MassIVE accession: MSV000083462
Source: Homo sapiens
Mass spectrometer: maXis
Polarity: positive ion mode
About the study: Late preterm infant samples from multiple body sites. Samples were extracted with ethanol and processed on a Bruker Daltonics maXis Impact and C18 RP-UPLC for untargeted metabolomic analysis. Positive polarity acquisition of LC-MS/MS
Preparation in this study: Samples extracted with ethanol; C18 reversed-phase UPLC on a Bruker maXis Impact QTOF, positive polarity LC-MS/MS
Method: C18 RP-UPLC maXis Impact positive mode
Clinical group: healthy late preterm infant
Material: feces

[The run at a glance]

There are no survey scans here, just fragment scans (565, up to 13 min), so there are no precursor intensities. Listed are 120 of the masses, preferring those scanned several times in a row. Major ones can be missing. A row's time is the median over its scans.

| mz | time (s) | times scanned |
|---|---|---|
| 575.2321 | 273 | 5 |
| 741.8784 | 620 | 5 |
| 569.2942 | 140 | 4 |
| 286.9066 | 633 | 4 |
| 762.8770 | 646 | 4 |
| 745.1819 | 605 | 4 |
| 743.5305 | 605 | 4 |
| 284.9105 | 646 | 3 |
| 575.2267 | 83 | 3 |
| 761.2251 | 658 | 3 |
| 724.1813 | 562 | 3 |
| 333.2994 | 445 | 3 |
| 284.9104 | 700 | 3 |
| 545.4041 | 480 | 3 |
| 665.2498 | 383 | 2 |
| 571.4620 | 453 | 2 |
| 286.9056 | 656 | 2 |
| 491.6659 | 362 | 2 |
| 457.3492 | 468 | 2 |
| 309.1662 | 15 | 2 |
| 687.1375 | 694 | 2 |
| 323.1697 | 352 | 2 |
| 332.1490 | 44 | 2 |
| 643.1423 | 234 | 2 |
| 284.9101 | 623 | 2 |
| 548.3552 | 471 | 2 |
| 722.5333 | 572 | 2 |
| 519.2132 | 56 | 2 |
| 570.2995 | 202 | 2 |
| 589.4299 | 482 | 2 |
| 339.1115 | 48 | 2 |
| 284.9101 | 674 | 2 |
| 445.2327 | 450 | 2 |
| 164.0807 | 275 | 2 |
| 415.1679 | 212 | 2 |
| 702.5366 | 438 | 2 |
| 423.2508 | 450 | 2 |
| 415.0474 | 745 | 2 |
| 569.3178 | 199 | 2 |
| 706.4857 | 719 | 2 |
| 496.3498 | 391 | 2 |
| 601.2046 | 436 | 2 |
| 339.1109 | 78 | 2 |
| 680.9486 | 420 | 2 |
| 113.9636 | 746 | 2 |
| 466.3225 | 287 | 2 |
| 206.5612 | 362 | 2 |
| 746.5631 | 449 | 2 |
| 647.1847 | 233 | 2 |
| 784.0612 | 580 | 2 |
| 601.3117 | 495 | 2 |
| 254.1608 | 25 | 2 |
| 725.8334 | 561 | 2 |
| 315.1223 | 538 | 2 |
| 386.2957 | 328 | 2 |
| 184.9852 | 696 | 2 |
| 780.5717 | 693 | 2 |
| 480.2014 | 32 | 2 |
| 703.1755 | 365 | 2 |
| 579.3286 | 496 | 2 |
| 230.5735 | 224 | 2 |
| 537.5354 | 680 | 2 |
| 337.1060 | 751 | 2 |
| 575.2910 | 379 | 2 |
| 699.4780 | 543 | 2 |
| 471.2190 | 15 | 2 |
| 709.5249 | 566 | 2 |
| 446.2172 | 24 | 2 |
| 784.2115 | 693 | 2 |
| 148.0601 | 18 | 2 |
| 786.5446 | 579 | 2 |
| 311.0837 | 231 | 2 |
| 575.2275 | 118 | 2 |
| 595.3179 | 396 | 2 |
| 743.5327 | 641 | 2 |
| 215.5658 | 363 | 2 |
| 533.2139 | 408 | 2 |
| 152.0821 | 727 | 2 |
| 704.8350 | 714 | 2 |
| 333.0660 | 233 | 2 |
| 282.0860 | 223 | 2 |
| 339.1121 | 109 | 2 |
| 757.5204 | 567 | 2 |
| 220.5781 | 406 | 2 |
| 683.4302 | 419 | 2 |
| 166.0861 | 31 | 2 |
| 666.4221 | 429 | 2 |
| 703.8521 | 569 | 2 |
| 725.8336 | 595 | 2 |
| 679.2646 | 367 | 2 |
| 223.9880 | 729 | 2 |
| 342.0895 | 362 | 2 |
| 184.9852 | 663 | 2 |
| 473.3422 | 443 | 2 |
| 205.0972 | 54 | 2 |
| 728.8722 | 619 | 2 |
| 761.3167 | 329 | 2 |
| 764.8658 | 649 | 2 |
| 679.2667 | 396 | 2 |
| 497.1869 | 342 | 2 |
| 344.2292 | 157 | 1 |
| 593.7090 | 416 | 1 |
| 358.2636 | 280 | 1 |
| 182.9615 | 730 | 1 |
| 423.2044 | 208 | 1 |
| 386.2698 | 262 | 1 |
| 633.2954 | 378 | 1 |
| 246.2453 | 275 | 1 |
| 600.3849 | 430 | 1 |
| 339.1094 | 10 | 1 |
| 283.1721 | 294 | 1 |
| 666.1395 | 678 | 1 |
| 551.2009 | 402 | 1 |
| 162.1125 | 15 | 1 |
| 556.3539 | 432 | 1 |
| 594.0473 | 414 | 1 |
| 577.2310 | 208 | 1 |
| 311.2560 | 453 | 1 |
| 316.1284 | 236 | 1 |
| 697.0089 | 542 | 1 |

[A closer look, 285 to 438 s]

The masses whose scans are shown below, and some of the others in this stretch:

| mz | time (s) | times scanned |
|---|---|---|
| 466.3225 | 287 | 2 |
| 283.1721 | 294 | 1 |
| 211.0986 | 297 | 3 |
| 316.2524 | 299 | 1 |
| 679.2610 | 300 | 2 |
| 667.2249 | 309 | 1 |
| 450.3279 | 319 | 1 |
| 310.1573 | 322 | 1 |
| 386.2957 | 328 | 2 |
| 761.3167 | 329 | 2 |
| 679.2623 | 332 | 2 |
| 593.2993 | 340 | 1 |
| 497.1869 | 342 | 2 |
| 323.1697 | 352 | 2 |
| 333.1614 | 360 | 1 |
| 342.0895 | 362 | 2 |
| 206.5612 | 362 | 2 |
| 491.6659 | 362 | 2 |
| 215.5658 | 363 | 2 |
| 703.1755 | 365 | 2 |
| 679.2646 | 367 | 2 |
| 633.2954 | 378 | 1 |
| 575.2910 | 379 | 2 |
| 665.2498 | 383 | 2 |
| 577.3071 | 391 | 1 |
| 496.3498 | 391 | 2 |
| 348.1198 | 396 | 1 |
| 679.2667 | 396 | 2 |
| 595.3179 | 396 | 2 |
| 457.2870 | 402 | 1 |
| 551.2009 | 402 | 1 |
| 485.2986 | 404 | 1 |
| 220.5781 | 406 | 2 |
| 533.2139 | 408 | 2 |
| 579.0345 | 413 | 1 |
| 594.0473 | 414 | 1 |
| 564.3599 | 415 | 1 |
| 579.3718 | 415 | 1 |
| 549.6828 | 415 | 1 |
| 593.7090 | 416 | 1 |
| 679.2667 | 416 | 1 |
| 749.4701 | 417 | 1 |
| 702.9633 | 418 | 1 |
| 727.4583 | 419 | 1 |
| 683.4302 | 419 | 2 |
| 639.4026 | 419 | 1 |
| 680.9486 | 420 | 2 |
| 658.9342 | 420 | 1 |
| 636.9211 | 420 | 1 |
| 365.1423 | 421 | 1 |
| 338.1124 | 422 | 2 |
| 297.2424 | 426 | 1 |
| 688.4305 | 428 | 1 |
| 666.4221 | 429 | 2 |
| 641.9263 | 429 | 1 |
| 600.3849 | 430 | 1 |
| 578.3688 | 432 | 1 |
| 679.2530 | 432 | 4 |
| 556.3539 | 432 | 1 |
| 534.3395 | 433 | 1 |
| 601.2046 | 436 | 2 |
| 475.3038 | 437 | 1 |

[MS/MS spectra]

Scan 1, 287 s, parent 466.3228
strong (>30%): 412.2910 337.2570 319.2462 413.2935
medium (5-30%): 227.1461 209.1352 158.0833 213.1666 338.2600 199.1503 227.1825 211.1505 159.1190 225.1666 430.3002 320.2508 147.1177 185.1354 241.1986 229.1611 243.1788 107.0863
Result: Tentatively glycocholic acid, CC(CCC(=O)NCC(=O)O)C1CCC2C3C(O)CC4CC(O)CCC4(C)C3CC(O)C12C (C26H43NO6, [M+H]+). Estimated probability 0.56. Class: Steroids and steroid derivatives.
Annotated peaks:
- 107.0863: C8H11+
- 147.1177: C11H15+
- 158.0833: C7H12NO3+
- 159.1190: C12H15+
- 199.1503: C15H19+
- 209.1352: C16H17+
- 211.1505: C16H19+
- 213.1666: C16H21+
- 225.1666: C17H21+
- 227.1461: C16H19O+
- 227.1825: C17H23+
- 229.1611: C16H21O+
- 430.3002: C26H40NO4+ loss of 2 H2O
Ranked candidates for C26H43NO6 [M+H]+:
- 56% glycocholic acid, CC(CCC(=O)NCC(=O)O)C1CCC2C3C(O)CC4CC(O)CCC4(C)C3CC(O)C12C
- 6% CC(CCC(=O)NCC(=O)O)C1CCC2C3(O)CCC4CC(O)CCC4(C)C3CC(O)C12C
- 38% something else

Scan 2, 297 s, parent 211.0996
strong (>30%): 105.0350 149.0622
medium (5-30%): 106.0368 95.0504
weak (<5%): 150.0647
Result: [M+H]+ of C11H14O4; a weak lead is 2-(2-Hydroxyethoxy)ethyl benzoate, O=C(OCCOCCO)c1ccccc1 or something close to it. Estimated probability 0.52. Class: Benzene and substituted derivatives.
Annotated peaks:
- 95.0504: C6H7O+
- 105.0350: C7H5O+
Ranked candidates for C11H14O4 [M+H]+:
- 41% 2-(2-Hydroxyethoxy)ethyl benzoate, O=C(OCCOCCO)c1ccccc1
- 59% something else

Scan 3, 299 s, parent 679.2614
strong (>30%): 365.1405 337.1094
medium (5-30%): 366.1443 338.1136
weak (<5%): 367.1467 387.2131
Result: Formula candidates: C33H43O15+ 0.50.

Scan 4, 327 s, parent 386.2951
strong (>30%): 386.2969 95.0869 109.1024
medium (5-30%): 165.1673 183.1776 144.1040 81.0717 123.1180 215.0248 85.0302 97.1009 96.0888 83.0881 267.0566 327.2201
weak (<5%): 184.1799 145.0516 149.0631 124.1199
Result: By mass alone: 144.1040 C7H14NO2+, 123.1180 C9H15+, 109.1024 C8H13+, 97.1009 C7H13+, 95.0869 C7H11+, 85.0302 C4H5O2+, 81.0717 C6H9+.

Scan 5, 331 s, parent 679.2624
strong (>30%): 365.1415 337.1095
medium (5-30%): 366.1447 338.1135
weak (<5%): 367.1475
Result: Formula candidates: C33H43O15+ 0.38.

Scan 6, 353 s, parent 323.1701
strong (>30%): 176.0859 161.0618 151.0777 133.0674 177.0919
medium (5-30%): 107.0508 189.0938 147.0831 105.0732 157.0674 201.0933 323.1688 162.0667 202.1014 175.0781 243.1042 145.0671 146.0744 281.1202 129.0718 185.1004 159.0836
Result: Formula candidates: C18H27O3S+ 0.25.

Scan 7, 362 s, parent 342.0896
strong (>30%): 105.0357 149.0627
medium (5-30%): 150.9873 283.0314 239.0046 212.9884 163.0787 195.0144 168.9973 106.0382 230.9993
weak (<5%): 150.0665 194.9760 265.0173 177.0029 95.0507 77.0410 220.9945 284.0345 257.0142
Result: No annotation.

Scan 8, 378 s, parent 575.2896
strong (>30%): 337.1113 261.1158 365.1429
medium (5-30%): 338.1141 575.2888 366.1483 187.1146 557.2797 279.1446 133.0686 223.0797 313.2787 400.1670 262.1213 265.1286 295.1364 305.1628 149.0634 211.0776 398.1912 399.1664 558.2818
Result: Losses from the precursor: H2O to 557.2797. Formula candidates: C29H43N4O6S+ 0.09.

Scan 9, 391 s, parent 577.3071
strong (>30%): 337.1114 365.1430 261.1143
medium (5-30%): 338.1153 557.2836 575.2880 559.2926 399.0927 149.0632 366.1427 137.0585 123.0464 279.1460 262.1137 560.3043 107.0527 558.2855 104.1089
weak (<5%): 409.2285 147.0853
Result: Losses from the precursor: H2O to 559.2926. By mass alone: 104.1089 C5H14NO+.

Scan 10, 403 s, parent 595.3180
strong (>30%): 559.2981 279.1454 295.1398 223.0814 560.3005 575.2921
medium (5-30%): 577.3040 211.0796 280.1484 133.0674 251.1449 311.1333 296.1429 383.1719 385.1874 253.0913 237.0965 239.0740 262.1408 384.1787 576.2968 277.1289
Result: Losses from the precursor: H2O to 577.3040, 2 H2O to 559.2981. Formula candidates: C29H47N4O7S+ 0.12; C27H52N2O8PS+ 0.08.

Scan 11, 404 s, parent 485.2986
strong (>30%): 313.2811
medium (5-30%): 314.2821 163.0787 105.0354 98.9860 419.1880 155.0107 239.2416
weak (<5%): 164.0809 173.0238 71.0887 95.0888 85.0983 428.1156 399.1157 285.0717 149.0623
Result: Ion formula C24H47NaO6P+; adduct and structure open. Another ion of the same compound would help confirm this.

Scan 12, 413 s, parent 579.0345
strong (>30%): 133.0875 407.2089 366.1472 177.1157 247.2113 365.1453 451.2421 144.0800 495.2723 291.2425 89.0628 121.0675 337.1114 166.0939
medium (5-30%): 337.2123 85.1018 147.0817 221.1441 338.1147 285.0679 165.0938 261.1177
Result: By mass alone: 85.1018 C6H13+.

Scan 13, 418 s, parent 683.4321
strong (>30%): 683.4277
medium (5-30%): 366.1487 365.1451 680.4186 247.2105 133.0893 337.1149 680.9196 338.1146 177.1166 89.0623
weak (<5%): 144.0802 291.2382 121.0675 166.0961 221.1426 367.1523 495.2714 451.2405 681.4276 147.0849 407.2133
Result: Ion formula probably C35H64NaO11+. A better scan would help confirm this.

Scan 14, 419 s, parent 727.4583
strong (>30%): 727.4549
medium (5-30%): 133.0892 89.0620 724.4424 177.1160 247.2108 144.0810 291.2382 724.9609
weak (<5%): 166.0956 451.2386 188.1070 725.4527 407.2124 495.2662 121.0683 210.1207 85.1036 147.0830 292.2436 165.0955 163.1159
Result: Ion formula probably C37H68NaO12+. Another ion of the same compound would help confirm this.

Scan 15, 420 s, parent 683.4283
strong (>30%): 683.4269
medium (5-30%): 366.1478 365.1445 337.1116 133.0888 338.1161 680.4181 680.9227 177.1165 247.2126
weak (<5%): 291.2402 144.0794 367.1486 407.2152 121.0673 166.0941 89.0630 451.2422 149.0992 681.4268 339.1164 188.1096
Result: Ion formula probably C35H64NaO11+. A better scan would help confirm this.

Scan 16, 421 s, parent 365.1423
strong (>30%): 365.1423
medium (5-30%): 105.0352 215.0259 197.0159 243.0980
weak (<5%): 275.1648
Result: Formula candidates: C20H21N4OS+ 0.21.

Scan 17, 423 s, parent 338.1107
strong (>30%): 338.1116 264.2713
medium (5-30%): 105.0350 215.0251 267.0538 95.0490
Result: Ion formula probably C18H18NaO5+. The selected precursor is its M+1 isotope peak.

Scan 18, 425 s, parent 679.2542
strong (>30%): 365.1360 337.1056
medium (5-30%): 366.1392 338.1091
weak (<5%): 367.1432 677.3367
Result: Formula candidates: C40H39O10+ 0.16.

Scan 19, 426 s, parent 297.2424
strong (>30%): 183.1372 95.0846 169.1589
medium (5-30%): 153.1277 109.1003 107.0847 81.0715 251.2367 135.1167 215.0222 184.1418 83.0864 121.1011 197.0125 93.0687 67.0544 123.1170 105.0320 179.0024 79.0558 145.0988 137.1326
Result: Ion formula C18H33O3+; adduct and structure open. A better scan would help confirm this. Estimated probability 0.97.
Annotated peaks:
- 67.0544: C5H7+
- 79.0558: C6H7+
- 81.0715: C6H9+
- 83.0864: C6H11+
- 93.0687: C7H9+
- 95.0846: C7H11+
- 105.0320: C7H5O+
- 107.0847: C8H11+
- 109.1003: C8H13+
- 121.1011: C9H13+
- 123.1170: C9H15+
- 135.1167: C10H15+
- 137.1326: C10H17+
- 153.1277: C10H17O+
- 169.1589: C11H21O+
- 183.1372: C11H19O2+
- 251.2367: C17H31O+ loss of CH2O2

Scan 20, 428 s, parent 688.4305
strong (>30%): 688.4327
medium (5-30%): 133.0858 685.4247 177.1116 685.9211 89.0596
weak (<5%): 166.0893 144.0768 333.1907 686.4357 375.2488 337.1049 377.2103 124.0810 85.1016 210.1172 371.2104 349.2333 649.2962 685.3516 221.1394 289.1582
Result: By mass alone: 89.0596 C4H9O2+, 85.1016 C6H13+. Often a marker: 89.0596 (polyethylene glycol unit); isomers are possible.

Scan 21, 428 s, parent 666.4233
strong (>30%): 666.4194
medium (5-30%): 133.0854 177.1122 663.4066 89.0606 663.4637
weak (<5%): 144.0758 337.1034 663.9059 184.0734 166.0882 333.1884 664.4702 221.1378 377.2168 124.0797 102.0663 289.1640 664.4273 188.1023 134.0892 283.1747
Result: By mass alone: 89.0606 C4H9O2+. Often a marker: 89.0606 (polyethylene glycol unit); isomers are possible.

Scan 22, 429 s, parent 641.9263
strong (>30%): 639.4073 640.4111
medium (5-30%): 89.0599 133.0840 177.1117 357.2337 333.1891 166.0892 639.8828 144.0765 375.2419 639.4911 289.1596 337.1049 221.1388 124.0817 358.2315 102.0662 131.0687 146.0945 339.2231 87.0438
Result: By mass alone: 89.0599 C4H9O2+, 87.0438 C4H7O2+. Often a marker: 89.0599 (polyethylene glycol unit); isomers are possible.

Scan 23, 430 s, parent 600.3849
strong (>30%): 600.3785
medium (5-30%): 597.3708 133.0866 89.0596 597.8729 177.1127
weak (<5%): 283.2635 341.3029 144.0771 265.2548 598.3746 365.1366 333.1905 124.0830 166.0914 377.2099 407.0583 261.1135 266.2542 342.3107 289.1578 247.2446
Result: By mass alone: 89.0596 C4H9O2+. Often a marker: 89.0596 (polyethylene glycol unit); isomers are possible.

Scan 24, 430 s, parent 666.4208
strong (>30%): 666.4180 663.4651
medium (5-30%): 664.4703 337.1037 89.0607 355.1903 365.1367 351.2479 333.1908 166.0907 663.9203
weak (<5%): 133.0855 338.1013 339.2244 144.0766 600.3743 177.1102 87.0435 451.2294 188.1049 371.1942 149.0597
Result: By mass alone: 89.0607 C4H9O2+, 87.0435 C4H7O2+. Often a marker: 89.0607 (polyethylene glycol unit); isomers are possible.

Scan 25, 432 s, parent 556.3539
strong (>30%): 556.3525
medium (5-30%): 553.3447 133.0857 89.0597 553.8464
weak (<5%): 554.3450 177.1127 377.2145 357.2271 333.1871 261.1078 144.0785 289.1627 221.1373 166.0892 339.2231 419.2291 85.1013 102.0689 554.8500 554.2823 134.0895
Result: By mass alone: 89.0597 C4H9O2+, 85.1013 C6H13+. Often a marker: 89.0597 (polyethylene glycol unit); isomers are possible.

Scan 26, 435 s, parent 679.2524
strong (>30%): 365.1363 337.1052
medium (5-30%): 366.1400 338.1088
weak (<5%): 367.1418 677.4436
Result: Formula candidates: C40H39O10+ 0.16.

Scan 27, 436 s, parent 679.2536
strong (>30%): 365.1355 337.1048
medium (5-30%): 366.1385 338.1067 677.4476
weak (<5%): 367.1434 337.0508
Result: Formula candidates: C40H39O10+ 0.17.

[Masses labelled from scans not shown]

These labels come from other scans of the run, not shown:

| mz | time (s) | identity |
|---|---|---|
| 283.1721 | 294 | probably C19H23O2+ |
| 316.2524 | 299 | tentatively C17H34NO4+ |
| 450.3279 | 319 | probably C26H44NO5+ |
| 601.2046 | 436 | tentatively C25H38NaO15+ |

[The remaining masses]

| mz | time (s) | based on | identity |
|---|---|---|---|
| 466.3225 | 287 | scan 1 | tentatively glycocholic acid, C26H43NO6 [M+H]+ |
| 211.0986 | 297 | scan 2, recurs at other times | tentatively 2-(2-Hydroxyethoxy)ethyl benzoate or an isomer, C11H14O4 [M+H]+, usually a lab contaminant (perhaps background, or a peak's tail) |
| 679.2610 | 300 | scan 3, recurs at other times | unknown (perhaps background, or a peak's tail) |
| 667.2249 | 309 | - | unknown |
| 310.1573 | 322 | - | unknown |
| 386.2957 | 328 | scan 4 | unknown |
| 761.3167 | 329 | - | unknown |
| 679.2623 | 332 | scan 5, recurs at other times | unknown (perhaps background, or a peak's tail) |
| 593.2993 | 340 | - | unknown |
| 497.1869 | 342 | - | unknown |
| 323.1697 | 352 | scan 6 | unknown |
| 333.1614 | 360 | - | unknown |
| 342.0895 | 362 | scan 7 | unknown |
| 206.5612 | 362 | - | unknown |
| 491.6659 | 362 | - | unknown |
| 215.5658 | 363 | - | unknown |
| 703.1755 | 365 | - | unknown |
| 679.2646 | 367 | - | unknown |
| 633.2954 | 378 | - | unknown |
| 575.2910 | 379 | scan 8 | unknown |
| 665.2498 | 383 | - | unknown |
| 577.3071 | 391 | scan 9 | unknown |
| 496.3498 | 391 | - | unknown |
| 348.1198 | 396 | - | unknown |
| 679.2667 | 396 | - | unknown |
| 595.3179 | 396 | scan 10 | unknown |
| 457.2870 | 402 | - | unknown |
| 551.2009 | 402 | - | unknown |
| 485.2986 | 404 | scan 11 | probably C24H47NaO6P+ |
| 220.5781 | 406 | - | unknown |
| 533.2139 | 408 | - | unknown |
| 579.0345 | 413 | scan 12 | unknown |
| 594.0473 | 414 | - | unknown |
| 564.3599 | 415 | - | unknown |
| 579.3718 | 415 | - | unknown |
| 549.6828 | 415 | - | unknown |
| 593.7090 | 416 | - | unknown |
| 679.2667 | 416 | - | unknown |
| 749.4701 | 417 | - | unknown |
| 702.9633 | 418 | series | likely a PEG-type polymer or detergent, one of a series 44.026 Da apart in neutral mass |
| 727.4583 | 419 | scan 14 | tentatively C37H68NaO12+ |
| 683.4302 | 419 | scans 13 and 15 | tentatively C35H64NaO11+ |
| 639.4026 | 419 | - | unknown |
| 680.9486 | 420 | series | likely a PEG-type polymer or detergent, one of a series 44.026 Da apart in neutral mass |
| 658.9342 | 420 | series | likely a PEG-type polymer or detergent, one of a series 44.026 Da apart in neutral mass |
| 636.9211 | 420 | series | likely a PEG-type polymer or detergent, one of a series 44.026 Da apart in neutral mass |
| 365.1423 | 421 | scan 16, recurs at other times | unknown (perhaps background, or a peak's tail) |
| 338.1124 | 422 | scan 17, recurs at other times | perhaps an isotope peak of C18H18NaO5+ (perhaps background, or a peak's tail) |
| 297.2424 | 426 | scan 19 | probably C18H33O3+ |
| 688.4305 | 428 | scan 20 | unknown |
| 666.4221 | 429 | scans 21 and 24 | unknown |
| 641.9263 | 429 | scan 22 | unknown |
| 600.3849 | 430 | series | likely a PEG-type polymer or detergent, one of a series 44.026 Da apart in neutral mass |
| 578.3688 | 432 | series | likely a PEG-type polymer or detergent, one of a series 44.026 Da apart in neutral mass |
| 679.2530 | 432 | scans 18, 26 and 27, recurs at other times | unknown (perhaps background, or a peak's tail) |
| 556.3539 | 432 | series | likely a PEG-type polymer or detergent, one of a series 44.026 Da apart in neutral mass |
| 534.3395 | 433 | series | likely a PEG-type polymer or detergent, one of a series 44.026 Da apart in neutral mass |
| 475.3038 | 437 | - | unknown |